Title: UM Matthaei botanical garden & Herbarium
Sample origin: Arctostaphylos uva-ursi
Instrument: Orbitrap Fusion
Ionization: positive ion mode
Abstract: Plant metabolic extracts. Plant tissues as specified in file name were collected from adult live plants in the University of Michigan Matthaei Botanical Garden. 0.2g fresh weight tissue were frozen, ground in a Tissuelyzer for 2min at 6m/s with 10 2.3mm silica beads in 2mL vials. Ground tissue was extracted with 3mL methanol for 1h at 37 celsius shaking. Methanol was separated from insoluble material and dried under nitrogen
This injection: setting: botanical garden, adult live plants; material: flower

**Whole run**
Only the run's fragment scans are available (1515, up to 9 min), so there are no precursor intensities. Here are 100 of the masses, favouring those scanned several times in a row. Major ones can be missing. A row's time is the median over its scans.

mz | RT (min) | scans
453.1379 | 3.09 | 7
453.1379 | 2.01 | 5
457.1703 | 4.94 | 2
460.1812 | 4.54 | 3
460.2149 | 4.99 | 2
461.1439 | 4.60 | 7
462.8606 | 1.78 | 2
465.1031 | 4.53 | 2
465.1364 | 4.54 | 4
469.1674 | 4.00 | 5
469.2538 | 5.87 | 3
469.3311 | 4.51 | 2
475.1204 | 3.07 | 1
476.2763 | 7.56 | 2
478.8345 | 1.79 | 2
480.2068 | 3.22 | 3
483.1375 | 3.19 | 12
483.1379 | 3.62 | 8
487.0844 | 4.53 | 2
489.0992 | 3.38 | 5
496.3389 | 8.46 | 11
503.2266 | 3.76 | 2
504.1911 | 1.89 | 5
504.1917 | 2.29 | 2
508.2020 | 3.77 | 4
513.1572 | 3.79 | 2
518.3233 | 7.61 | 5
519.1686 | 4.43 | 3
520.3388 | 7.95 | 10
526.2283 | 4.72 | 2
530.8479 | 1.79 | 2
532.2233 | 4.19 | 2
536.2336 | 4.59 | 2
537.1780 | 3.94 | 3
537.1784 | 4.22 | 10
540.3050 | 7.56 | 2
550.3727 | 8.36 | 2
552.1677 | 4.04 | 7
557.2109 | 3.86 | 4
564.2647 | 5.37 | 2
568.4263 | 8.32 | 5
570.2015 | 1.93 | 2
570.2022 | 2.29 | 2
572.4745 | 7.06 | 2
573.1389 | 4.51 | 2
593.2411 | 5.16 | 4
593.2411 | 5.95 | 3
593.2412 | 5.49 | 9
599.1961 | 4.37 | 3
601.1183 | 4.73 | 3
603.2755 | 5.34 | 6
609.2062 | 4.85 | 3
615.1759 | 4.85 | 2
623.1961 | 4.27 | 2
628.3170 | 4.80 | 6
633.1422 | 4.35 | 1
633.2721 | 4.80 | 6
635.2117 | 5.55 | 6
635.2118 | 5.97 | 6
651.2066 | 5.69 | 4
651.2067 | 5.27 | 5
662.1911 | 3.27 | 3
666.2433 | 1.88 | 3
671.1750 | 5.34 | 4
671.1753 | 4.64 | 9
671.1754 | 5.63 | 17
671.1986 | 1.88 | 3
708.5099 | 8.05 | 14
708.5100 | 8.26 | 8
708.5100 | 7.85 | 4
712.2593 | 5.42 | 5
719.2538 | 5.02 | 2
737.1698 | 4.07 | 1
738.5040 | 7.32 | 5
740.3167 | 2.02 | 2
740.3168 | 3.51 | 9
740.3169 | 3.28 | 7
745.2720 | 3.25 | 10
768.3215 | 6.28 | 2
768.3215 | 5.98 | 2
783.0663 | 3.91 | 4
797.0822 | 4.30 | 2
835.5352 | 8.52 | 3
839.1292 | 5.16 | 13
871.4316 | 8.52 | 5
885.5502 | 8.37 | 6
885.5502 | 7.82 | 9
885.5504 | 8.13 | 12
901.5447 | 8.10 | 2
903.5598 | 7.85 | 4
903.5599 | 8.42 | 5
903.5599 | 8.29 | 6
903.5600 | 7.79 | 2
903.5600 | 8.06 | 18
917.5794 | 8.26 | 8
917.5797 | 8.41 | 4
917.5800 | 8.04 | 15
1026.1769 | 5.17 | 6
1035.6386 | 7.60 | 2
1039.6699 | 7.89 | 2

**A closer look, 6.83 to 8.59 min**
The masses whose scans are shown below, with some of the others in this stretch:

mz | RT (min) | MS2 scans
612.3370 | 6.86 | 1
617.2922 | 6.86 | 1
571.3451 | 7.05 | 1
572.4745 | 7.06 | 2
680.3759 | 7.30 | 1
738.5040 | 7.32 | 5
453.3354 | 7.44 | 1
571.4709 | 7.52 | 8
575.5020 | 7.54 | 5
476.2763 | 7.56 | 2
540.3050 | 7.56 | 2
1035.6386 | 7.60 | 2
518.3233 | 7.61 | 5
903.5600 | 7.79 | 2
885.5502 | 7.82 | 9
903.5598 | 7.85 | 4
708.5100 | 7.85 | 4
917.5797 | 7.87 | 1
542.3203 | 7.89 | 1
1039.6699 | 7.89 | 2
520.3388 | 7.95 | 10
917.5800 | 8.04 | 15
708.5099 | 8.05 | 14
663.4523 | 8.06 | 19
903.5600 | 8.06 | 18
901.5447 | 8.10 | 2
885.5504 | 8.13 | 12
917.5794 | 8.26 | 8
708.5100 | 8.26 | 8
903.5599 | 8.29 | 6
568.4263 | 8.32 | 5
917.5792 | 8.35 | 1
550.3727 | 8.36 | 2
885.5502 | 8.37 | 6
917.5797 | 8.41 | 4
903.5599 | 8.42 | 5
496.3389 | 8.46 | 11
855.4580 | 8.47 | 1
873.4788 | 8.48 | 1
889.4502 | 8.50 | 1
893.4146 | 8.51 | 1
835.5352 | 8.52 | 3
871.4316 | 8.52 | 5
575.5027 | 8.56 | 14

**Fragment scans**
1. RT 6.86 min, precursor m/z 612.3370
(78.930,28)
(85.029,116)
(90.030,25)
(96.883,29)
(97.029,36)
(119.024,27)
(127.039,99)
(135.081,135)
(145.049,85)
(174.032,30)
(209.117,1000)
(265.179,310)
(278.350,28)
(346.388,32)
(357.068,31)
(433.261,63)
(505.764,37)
Best ion formula, uncertain: C31H50NO11+. Another ion of the same compound would help confirm this. Confidence 0.71.
Peak formulas, by exact mass: m/z 265.179 C16H25O3+; m/z 209.117 C12H17O3+; m/z 145.049 C6H9O4+; m/z 135.081 C9H11O+; m/z 127.039 C6H7O3+; m/z 85.029 C4H5O2+

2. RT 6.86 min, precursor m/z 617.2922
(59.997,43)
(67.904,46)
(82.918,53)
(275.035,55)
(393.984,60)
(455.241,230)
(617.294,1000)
Best ion formula, uncertain: C31H46NaO11+. Confidence 0.73.
Peak formulas, by exact mass: m/z 617.294 C31H46NaO11+ precursor; m/z 455.241 C25H36NaO6+

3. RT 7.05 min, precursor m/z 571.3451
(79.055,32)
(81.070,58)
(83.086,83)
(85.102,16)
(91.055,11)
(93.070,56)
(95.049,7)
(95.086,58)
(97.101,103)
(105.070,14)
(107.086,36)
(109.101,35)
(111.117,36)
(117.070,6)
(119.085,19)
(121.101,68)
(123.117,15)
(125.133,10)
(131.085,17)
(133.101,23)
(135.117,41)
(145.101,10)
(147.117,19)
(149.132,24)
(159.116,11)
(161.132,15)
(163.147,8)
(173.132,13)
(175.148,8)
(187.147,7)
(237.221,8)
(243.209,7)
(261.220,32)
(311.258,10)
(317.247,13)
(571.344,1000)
Best ion formula, uncertain: C26H47N6O8+. This spectrum alone may not be enough to confirm it. Confidence 0.51.
Peak formulas, by exact mass: m/z 571.344 C26H47N6O8+ precursor; m/z 317.247 C21H33O2+; m/z 311.258 C19H35O3+; m/z 187.147 C14H19+; m/z 175.148 C13H19+; m/z 173.132 C13H17+; m/z 163.147 C12H19+; m/z 161.132 C12H17+; m/z 159.116 C12H15+; m/z 149.132 C11H17+; m/z 147.117 C11H15+; m/z 145.101 C11H13+; m/z 135.117 C10H15+; m/z 133.101 C10H13+; m/z 131.085 C10H11+; m/z 125.133 C9H17+; m/z 123.117 C9H15+; m/z 121.101 C9H13+; m/z 119.085 C9H11+; m/z 117.070 C9H9+; m/z 111.117 C8H15+; m/z 109.101 C8H13+; m/z 107.086 C8H11+; m/z 105.070 C8H9+; m/z 97.101 C7H13+; m/z 95.086 C7H11+; m/z 95.049 C6H7O+; m/z 93.070 C7H9+; m/z 91.055 C7H7+; m/z 85.102 C6H13+; m/z 83.086 C6H11+; m/z 81.070 C6H9+; m/z 79.055 C6H7+

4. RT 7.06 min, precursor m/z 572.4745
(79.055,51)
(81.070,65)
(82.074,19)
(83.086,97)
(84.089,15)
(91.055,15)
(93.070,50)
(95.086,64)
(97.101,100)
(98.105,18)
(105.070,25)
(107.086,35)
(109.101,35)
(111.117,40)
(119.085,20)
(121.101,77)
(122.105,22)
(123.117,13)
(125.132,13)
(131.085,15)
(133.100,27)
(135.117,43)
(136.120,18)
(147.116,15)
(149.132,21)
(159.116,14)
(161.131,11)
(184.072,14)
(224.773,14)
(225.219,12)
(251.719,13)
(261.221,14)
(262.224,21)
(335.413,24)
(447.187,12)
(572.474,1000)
Best ion formula, uncertain: C37H63O4+.

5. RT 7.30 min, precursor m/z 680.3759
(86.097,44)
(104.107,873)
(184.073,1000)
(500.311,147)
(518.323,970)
Precursor loses C6H10O5 to 518.323, C6H12O6 to 500.311. By mass alone: 104.107 C5H14NO+. Candidate ion formulas, none certain: C37H55NNaO9+, score 0.20.

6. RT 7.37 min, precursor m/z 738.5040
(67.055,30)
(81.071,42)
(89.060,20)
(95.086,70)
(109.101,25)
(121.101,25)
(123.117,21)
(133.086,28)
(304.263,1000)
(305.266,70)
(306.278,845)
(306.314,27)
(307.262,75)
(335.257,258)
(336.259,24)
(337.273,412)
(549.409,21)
Ion C41H73NO8P+, likely [M+H]+ of C41H72NO8P; structure open. Confidence 0.98. Class: Glycerophospholipids.
Peak formulas, by exact mass: m/z 337.273 C21H37O3+; m/z 335.257 C21H35O3+; m/z 307.262 C20H35O2+; m/z 306.278 C20H36NO+; m/z 304.263 C20H34NO+; m/z 95.086 C7H11+; m/z 81.071 C6H9+

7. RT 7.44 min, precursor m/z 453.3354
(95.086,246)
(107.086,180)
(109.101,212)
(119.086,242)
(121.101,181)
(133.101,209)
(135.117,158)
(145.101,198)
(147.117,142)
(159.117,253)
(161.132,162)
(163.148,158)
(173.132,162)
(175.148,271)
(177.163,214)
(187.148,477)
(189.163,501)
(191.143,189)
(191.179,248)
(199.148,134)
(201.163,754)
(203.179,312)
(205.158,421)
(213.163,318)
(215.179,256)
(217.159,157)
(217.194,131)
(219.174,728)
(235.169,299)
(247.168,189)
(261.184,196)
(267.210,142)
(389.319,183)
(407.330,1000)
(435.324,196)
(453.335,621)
The ion is C30H45O3+. Confidence 1.00. Class: Prenol lipids.
Peak formulas, by exact mass: m/z 453.335 C30H45O3+ precursor; m/z 435.324 C30H43O2+; m/z 407.330 C29H43O+; m/z 389.319 C29H41+; m/z 267.210 C20H27+; m/z 261.184 C17H25O2+; m/z 247.168 C16H23O2+; m/z 235.169 C15H23O2+; m/z 219.174 C15H23O+; m/z 217.194 C16H25+; m/z 217.159 C15H21O+; m/z 215.179 C16H23+; m/z 213.163 C16H21+; m/z 205.158 C14H21O+; m/z 203.179 C15H23+; m/z 201.163 C15H21+; m/z 199.148 C15H19+; m/z 191.179 C14H23+; m/z 191.143 C13H19O+; m/z 189.163 C14H21+; m/z 187.148 C14H19+; m/z 177.163 C13H21+; m/z 175.148 C13H19+; m/z 173.132 C13H17+; m/z 163.148 C12H19+; m/z 161.132 C12H17+; m/z 159.117 C12H15+; m/z 147.117 C11H15+; m/z 145.101 C11H13+; m/z 135.117 C10H15+; m/z 133.101 C10H13+; m/z 121.101 C9H13+; m/z 119.086 C9H11+; m/z 109.101 C8H13+; m/z 107.086 C8H11+; m/z 95.086 C7H11+

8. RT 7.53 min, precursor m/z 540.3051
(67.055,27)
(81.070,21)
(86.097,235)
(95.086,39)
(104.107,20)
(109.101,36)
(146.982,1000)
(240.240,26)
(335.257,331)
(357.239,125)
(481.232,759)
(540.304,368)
Tentatively the lipid LPC 18:3 (C26H48NO7P, [M+Na]+). Confidence 0.63.
Peak formulas, by exact mass: m/z 540.304 C26H48NNaO7P+ precursor; m/z 481.232 C23H39NaO7P+; m/z 146.982 C2H5NaO4P+; m/z 86.097 C5H12N+

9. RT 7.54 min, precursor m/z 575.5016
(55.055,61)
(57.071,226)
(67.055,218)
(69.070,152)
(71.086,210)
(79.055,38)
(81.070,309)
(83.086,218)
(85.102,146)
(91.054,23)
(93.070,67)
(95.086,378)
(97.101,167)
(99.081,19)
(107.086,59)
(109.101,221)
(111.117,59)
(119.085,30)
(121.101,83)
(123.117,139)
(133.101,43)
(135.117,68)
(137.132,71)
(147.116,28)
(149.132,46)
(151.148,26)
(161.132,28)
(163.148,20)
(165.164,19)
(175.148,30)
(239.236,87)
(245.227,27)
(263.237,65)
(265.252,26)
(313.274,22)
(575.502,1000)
Ion C37H67O4+, likely [M+H-H2O]+ of C37H68O5; structure open. Confidence 0.95. Class: Glycerolipids.
Peak formulas, by exact mass: m/z 575.502 C37H67O4+ precursor; m/z 313.274 C19H37O3+; m/z 265.252 C18H33O+; m/z 263.237 C18H31O+; m/z 245.227 C18H29+; m/z 239.236 C16H31O+; m/z 175.148 C13H19+; m/z 165.164 C12H21+; m/z 163.148 C12H19+; m/z 161.132 C12H17+; m/z 151.148 C11H19+; m/z 149.132 C11H17+; m/z 147.116 C11H15+; m/z 137.132 C10H17+; m/z 135.117 C10H15+; m/z 133.101 C10H13+; m/z 123.117 C9H15+; m/z 121.101 C9H13+; m/z 119.085 C9H11+; m/z 111.117 C8H15+; m/z 109.101 C8H13+; m/z 107.086 C8H11+; m/z 99.081 C6H11O+; m/z 97.101 C7H13+; m/z 95.086 C7H11+; m/z 93.070 C7H9+; m/z 91.054 C7H7+; m/z 85.102 C6H13+; m/z 83.086 C6H11+; m/z 81.070 C6H9+; m/z 79.055 C6H7+; m/z 71.086 C5H11+; m/z 69.070 C5H9+; m/z 67.055 C5H7+; m/z 57.071 C4H9+; m/z 55.055 C4H7+

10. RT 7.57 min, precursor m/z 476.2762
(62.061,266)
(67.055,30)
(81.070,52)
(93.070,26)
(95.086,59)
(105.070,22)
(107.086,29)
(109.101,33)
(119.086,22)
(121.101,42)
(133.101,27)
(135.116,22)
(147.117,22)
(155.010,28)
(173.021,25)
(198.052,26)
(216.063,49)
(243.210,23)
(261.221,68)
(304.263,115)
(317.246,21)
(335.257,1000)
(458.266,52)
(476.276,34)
LPE 18:3, C23H42NO7P, [M+H]+; lysophosphatidylethanolamine by its class-specific fragments. The chain is known only by its carbons and double bonds.
Peak formulas, by exact mass: m/z 476.276 C23H43NO7P+ precursor; m/z 458.266 C23H41NO6P+; m/z 335.257 C21H35O3+; m/z 304.263 C20H34NO+; m/z 261.221 C18H29O+; m/z 216.063 C5H15NO6P+; m/z 121.101 C9H13+; m/z 95.086 C7H11+; m/z 81.070 C6H9+; m/z 62.061 C2H8NO+

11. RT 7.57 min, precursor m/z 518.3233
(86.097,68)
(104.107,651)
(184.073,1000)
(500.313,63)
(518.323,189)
Appears at about the same time as scan 8, and the two masses fit one molecule, C26H48NO7P, as [M+Na]+ there and [M+H]+ here. [M+H]+ of LPC 18:3, C26H48NO7P (rule-based lipid annotation).
Peak formulas, by exact mass: m/z 518.323 C26H49NO7P+ precursor; m/z 500.313 C26H47NO6P+; m/z 184.073 C5H15NO4P+; m/z 104.107 C5H14NO+; m/z 86.097 C5H12N+

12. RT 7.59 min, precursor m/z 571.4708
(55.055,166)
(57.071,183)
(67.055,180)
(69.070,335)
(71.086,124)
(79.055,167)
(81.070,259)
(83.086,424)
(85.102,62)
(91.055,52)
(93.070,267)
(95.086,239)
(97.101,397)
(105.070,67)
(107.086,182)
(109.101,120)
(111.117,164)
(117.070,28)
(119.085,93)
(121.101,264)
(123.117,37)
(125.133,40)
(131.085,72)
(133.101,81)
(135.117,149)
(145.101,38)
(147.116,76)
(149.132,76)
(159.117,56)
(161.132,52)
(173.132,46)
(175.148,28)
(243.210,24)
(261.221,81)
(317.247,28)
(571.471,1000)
Best ion formula, uncertain: C37H63O4+.
Peak formulas, by exact mass: m/z 571.471 C37H63O4+ precursor; m/z 317.247 C21H33O2+; m/z 261.221 C18H29O+; m/z 243.210 C18H27+; m/z 175.148 C13H19+; m/z 173.132 C13H17+; m/z 161.132 C12H17+; m/z 159.117 C12H15+; m/z 149.132 C11H17+; m/z 147.116 C11H15+; m/z 145.101 C11H13+; m/z 135.117 C10H15+; m/z 133.101 C10H13+; m/z 131.085 C10H11+; m/z 125.133 C9H17+; m/z 123.117 C9H15+; m/z 121.101 C9H13+; m/z 119.085 C9H11+; m/z 117.070 C9H9+; m/z 111.117 C8H15+; m/z 109.101 C8H13+; m/z 107.086 C8H11+; m/z 105.070 C8H9+; m/z 97.101 C7H13+; m/z 95.086 C7H11+; m/z 93.070 C7H9+; m/z 91.055 C7H7+; m/z 85.102 C6H13+; m/z 83.086 C6H11+; m/z 81.070 C6H9+; m/z 79.055 C6H7+; m/z 71.086 C5H11+; m/z 69.070 C5H9+; m/z 67.055 C5H7+; m/z 57.071 C4H9+; m/z 55.055 C4H7+

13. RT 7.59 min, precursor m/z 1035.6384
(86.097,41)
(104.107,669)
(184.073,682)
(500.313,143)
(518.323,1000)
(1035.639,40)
Appears at about the same time as scan 11, and the two masses fit one molecule, C26H48NO7P, as [M+H]+ there and [2M+H]+ here. Likely the lipid LPC 18:3 (C26H48NO7P, [2M+H]+). Another ion of the same compound would help confirm this. Confidence 0.74.
Peak formulas, by exact mass: m/z 1035.639 C52H97N2O14P2+ precursor; m/z 518.323 C26H49NO7P+; m/z 500.313 C26H47NO6P+; m/z 184.073 C5H15NO4P+; m/z 104.107 C5H14NO+; m/z 86.097 C5H12N+

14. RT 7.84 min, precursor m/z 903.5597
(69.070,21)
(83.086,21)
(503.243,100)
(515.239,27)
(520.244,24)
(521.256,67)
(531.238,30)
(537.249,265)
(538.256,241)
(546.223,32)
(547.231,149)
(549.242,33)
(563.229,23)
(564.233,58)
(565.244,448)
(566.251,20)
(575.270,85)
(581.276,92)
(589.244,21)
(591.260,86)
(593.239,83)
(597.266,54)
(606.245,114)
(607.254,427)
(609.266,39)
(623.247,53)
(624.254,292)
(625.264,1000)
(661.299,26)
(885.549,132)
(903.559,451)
Tentatively C=Cc1c(C)c2cc3nc(c4c5nc(cc6[nH]c(cc1[nH]2)c(C)c6CC)C(C)=C5C(=O)OC4(O)C(=O)OC)C(CCC(=O)OCC=C(C)CCCC(C)CCCC(C)CCCC(C)C)C3C or a related isomer (C55H74N4O7, [M+H]+). Confidence 0.61. Class: Tetrapyrroles and derivatives.
Peak formulas, by exact mass: m/z 903.559 C55H75N4O7+ precursor; m/z 885.549 C55H73N4O6+; m/z 625.264 C35H37N4O7+; m/z 607.254 C35H35N4O6+; m/z 606.245 C35H34N4O6+•; m/z 593.239 C34H33N4O6+; m/z 591.260 C35H35N4O5+; m/z 581.276 C34H37N4O5+; m/z 565.244 C33H33N4O5+; m/z 547.231 C30H33N3O7+•; m/z 538.256 C29H36N3O7+; m/z 537.249 C32H33N4O4+

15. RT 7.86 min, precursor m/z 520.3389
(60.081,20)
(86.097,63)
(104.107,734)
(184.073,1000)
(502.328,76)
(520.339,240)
[M+H]+ of LPC 18:2, C26H50NO7P (rule-based lipid annotation).
Peak formulas, by exact mass: m/z 520.339 C26H51NO7P+ precursor; m/z 502.328 C26H49NO6P+; m/z 184.073 C5H15NO4P+; m/z 104.107 C5H14NO+; m/z 86.097 C5H12N+

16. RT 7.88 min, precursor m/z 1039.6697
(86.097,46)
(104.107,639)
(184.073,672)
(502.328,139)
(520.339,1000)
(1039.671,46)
Elutes with scan 15, and the two masses fit one molecule, C26H50NO7P, as [M+H]+ there and [2M+H]+ here. So this ion is probably C52H101N2O14P2+.
Peak formulas, by exact mass: m/z 1039.671 C52H101N2O14P2+ precursor; m/z 502.328 C26H49NO6P+; m/z 184.073 C5H15NO4P+; m/z 104.107 C5H14NO+; m/z 86.097 C5H12N+

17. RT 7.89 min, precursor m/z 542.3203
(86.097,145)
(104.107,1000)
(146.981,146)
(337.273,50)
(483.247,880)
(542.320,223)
Comes out with scan 15, and the two masses fit one molecule, C26H50NO7P, as [M+H]+ there and [M+Na]+ here. That would make the ion C26H50NNaO7P+.
Peak formulas, by exact mass: m/z 542.320 C26H50NNaO7P+ precursor; m/z 483.247 C23H41NaO7P+; m/z 146.981 C2H5NaO4P+; m/z 104.107 C5H14NO+; m/z 86.097 C5H12N+

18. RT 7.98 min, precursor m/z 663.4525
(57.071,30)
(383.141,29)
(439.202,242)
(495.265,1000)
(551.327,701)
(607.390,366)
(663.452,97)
[M+H]+ of Tris(2,4-di-tert-butylphenyl)phosphate (C42H63O4P); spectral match. CC(C)(C)c1ccc(OP(=O)(Oc2ccc(C(C)(C)C)cc2C(C)(C)C)Oc2ccc(C(C)(C)C)cc2C(C)(C)C)c(C(C)(C)C)c1. Belongs to Organic acids and derivatives > Organic phosphoric acids and derivatives.
Peak formulas, by exact mass: m/z 663.452 C42H64O4P+ precursor; m/z 607.390 C38H56O4P+; m/z 551.327 C34H48O4P+; m/z 495.265 C30H40O4P+; m/z 439.202 C26H32O4P+; m/z 383.141 C22H24O4P+

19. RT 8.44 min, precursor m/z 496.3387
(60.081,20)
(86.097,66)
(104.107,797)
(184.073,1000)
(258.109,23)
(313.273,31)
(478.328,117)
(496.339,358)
Lipid: LPC 16:0 (C24H50NO7P, [M+H]+).
Peak formulas, by exact mass: m/z 496.339 C24H51NO7P+ precursor; m/z 478.328 C24H49NO6P+; m/z 184.073 C5H15NO4P+; m/z 104.107 C5H14NO+; m/z 86.097 C5H12N+

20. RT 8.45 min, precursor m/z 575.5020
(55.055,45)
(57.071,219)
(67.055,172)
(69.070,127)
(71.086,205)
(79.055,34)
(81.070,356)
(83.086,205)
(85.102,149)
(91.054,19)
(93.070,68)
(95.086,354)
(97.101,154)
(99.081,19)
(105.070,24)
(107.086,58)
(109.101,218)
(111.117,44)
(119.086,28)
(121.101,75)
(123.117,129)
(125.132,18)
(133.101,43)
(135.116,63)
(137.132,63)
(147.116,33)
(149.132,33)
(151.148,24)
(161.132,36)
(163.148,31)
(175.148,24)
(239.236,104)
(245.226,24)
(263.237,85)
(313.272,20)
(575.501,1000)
The ion is C37H67O4+. Confidence 1.00. Class: Glycerolipids.
Peak formulas, by exact mass: m/z 575.501 C37H67O4+ precursor; m/z 313.272 C19H37O3+; m/z 263.237 C18H31O+; m/z 245.226 C18H29+; m/z 239.236 C16H31O+; m/z 175.148 C13H19+; m/z 163.148 C12H19+; m/z 161.132 C12H17+; m/z 151.148 C11H19+; m/z 149.132 C11H17+; m/z 147.116 C11H15+; m/z 137.132 C10H17+; m/z 135.116 C10H15+; m/z 133.101 C10H13+; m/z 125.132 C9H17+; m/z 123.117 C9H15+; m/z 121.101 C9H13+; m/z 119.086 C9H11+; m/z 111.117 C8H15+; m/z 109.101 C8H13+; m/z 107.086 C8H11+; m/z 105.070 C8H9+; m/z 99.081 C6H11O+; m/z 97.101 C7H13+; m/z 95.086 C7H11+; m/z 93.070 C7H9+; m/z 91.054 C7H7+; m/z 85.102 C6H13+; m/z 83.086 C6H11+; m/z 81.070 C6H9+; m/z 79.055 C6H7+; m/z 71.086 C5H11+; m/z 69.070 C5H9+; m/z 67.055 C5H7+; m/z 57.071 C4H9+; m/z 55.055 C4H7+

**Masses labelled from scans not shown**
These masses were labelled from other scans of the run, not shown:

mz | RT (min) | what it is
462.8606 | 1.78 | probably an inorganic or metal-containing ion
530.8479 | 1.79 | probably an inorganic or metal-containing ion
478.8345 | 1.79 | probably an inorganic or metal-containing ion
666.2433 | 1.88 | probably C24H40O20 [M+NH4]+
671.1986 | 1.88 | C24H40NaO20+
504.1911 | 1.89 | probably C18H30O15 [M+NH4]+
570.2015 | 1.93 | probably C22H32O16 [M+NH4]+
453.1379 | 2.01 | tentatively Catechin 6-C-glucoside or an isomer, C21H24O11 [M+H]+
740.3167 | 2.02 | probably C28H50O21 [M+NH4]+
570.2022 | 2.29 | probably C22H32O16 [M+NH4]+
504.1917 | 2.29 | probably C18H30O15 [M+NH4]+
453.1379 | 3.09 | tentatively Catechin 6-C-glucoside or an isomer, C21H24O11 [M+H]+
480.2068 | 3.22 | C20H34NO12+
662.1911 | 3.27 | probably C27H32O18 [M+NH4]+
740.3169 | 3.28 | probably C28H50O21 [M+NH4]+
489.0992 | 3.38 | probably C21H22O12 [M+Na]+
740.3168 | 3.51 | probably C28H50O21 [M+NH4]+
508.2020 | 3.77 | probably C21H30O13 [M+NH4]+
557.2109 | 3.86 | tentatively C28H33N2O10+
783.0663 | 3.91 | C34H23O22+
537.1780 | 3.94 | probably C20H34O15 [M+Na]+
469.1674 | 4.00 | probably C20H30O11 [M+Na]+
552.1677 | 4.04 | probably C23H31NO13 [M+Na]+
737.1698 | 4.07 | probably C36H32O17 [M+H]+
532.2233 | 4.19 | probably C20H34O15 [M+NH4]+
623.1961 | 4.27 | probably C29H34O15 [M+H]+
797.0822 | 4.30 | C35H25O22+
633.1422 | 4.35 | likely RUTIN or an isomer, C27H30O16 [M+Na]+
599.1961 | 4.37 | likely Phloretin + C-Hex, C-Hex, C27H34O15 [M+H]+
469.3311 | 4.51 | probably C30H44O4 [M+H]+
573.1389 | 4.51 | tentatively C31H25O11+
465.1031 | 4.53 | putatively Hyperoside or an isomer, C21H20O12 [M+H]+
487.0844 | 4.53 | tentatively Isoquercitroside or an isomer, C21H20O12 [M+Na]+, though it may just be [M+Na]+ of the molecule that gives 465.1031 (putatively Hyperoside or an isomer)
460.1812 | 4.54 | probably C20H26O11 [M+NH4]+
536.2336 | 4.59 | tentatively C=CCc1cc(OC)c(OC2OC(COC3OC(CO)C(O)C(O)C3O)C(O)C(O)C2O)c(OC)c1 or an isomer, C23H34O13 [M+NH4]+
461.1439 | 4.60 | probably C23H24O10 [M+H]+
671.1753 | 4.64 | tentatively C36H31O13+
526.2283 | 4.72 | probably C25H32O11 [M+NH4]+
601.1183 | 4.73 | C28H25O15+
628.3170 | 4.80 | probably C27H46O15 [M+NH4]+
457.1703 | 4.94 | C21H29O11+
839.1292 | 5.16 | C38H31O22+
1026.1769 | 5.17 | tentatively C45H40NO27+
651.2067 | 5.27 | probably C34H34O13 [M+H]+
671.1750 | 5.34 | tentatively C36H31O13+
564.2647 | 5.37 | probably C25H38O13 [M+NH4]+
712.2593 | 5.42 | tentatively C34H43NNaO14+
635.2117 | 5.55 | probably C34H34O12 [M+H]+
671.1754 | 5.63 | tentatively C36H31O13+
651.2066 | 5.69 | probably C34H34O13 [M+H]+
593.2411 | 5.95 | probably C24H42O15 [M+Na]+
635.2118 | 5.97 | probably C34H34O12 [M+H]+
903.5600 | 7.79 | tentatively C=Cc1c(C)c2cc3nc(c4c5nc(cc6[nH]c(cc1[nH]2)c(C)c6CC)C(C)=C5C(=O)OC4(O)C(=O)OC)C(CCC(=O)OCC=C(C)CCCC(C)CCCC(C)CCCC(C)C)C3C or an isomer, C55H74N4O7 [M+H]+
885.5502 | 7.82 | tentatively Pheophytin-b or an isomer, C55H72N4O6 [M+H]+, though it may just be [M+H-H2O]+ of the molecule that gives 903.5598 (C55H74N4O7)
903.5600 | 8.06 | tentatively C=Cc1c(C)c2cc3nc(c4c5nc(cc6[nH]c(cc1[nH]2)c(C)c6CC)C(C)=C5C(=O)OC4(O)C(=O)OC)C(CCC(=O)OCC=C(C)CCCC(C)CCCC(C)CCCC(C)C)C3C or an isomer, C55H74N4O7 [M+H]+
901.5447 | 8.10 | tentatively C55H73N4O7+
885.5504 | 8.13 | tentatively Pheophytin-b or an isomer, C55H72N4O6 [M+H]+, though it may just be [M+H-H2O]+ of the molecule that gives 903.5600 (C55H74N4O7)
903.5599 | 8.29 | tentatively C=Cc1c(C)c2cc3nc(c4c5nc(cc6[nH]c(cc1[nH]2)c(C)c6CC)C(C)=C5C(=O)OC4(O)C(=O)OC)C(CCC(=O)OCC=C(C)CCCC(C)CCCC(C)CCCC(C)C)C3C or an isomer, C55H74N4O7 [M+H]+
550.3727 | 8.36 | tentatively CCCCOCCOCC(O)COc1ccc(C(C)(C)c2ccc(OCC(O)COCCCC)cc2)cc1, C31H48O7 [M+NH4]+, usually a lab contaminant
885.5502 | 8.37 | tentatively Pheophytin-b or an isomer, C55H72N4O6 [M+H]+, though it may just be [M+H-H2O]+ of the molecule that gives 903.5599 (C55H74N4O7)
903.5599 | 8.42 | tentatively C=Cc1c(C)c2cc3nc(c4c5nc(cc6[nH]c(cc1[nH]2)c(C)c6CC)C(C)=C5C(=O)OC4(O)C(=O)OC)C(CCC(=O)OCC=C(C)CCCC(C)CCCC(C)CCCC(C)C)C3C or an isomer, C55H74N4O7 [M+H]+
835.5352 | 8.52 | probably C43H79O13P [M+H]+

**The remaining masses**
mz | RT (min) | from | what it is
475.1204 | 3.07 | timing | probably [M+Na]+ of the molecule that gives 453.1379 (tentatively Catechin 6-C-glucoside or an isomer)
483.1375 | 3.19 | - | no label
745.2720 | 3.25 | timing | probably [M+Na]+ of the molecule that gives 740.3169 (C28H50O21)
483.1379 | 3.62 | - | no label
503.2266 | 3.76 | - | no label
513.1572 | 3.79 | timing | probably [M+Na]+ of the molecule that gives 508.2020 (C21H30O13)
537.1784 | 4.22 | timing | probably [M+Na]+ of the molecule that gives 532.2233 (C20H34O15)
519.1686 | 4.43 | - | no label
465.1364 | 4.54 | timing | probably [M+Na]+ of the molecule that gives 460.1812 (C20H26O11)
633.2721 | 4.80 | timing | probably [M+Na]+ of the molecule that gives 628.3170 (C27H46O15)
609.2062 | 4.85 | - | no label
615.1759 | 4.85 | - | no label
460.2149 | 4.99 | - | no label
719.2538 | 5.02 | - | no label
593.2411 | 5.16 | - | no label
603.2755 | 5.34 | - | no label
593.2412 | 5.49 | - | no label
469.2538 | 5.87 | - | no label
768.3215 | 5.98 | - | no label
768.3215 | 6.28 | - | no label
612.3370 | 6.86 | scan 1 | tentatively C31H50NO11+
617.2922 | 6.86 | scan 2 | tentatively C31H46NaO11+
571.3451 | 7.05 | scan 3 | tentatively C26H47N6O8+
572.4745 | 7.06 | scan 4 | perhaps an isotope peak of C37H63O4+
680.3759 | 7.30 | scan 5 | no label
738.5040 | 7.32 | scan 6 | probably C41H72NO8P [M+H]+
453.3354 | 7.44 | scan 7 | C30H45O3+
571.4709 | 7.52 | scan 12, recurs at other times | tentatively C37H63O4+ (perhaps background, or a peak's tail)
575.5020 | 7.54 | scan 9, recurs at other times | probably C37H68O5 [M+H-H2O]+ (perhaps background, or a peak's tail)
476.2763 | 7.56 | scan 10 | LPE 18:3, C23H42NO7P [M+H]+
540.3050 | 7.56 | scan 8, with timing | probably [M+Na]+ of the molecule that gives 518.3233 (LPC 18:3)
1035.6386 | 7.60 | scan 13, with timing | probably [2M+H]+ of the molecule that gives 518.3233 (LPC 18:3)
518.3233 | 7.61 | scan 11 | LPC 18:3, C26H48NO7P [M+H]+
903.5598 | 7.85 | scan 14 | tentatively C=Cc1c(C)c2cc3nc(c4c5nc(cc6[nH]c(cc1[nH]2)c(C)c6CC)C(C)=C5C(=O)OC4(O)C(=O)OC)C(CCC(=O)OCC=C(C)CCCC(C)CCCC(C)CCCC(C)C)C3C or an isomer, C55H74N4O7 [M+H]+
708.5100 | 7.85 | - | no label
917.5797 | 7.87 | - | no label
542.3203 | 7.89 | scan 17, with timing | probably [M+Na]+ of the molecule that gives 520.3388 (LPC 18:2)
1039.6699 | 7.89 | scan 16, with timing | probably [2M+H]+ of the molecule that gives 520.3388 (LPC 18:2)
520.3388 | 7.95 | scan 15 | LPC 18:2, C26H50NO7P [M+H]+
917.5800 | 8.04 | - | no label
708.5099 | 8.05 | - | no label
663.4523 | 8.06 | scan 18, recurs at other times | putatively Tris(2,4-di-tert-butylphenyl)phosphate, C42H63O4P [M+H]+, usually a lab contaminant (perhaps background, or a peak's tail)
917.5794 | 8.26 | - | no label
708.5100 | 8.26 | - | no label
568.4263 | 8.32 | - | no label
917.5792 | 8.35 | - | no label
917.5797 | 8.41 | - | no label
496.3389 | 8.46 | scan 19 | LPC 16:0, C24H50NO7P [M+H]+
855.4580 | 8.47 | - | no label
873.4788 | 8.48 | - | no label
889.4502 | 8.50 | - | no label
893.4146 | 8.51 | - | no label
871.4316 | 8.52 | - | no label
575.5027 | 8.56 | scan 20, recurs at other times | C37H67O4+ (perhaps background, or a peak's tail)

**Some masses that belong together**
- At 3.09 min, 2 masses probably come from one molecule, tentatively Catechin 6-C-glucoside or an isomer (C21H24O11): 453.1379 [M+H]+ and 475.1204 [M+Na]+.
- At 3.28 min, 2 masses probably come from one molecule, C28H50O21: 740.3169 [M+NH4]+ and 745.2720 [M+Na]+.
- At 3.77 min, 2 masses probably come from one molecule, C21H30O13: 508.2020 [M+NH4]+ and 513.1572 [M+Na]+.
- At 4.19 min, 2 masses probably come from one molecule, C20H34O15: 532.2233 [M+NH4]+ and 537.1784 [M+Na]+.
- At 4.54 min, 2 masses probably come from one molecule, C20H26O11: 460.1812 [M+NH4]+ and 465.1364 [M+Na]+.
- At 4.80 min, 2 masses probably come from one molecule, C27H46O15: 628.3170 [M+NH4]+ and 633.2721 [M+Na]+.
- At 7.61 min, 3 masses probably come from one molecule, LPC 18:3 (C26H48NO7P): 518.3233 [M+H]+, 540.3050 [M+Na]+ and 1035.6386 [2M+H]+.
- At 7.95 min, 3 masses probably come from one molecule, LPC 18:2 (C26H50NO7P): 520.3388 [M+H]+, 542.3203 [M+Na]+ and 1039.6699 [2M+H]+.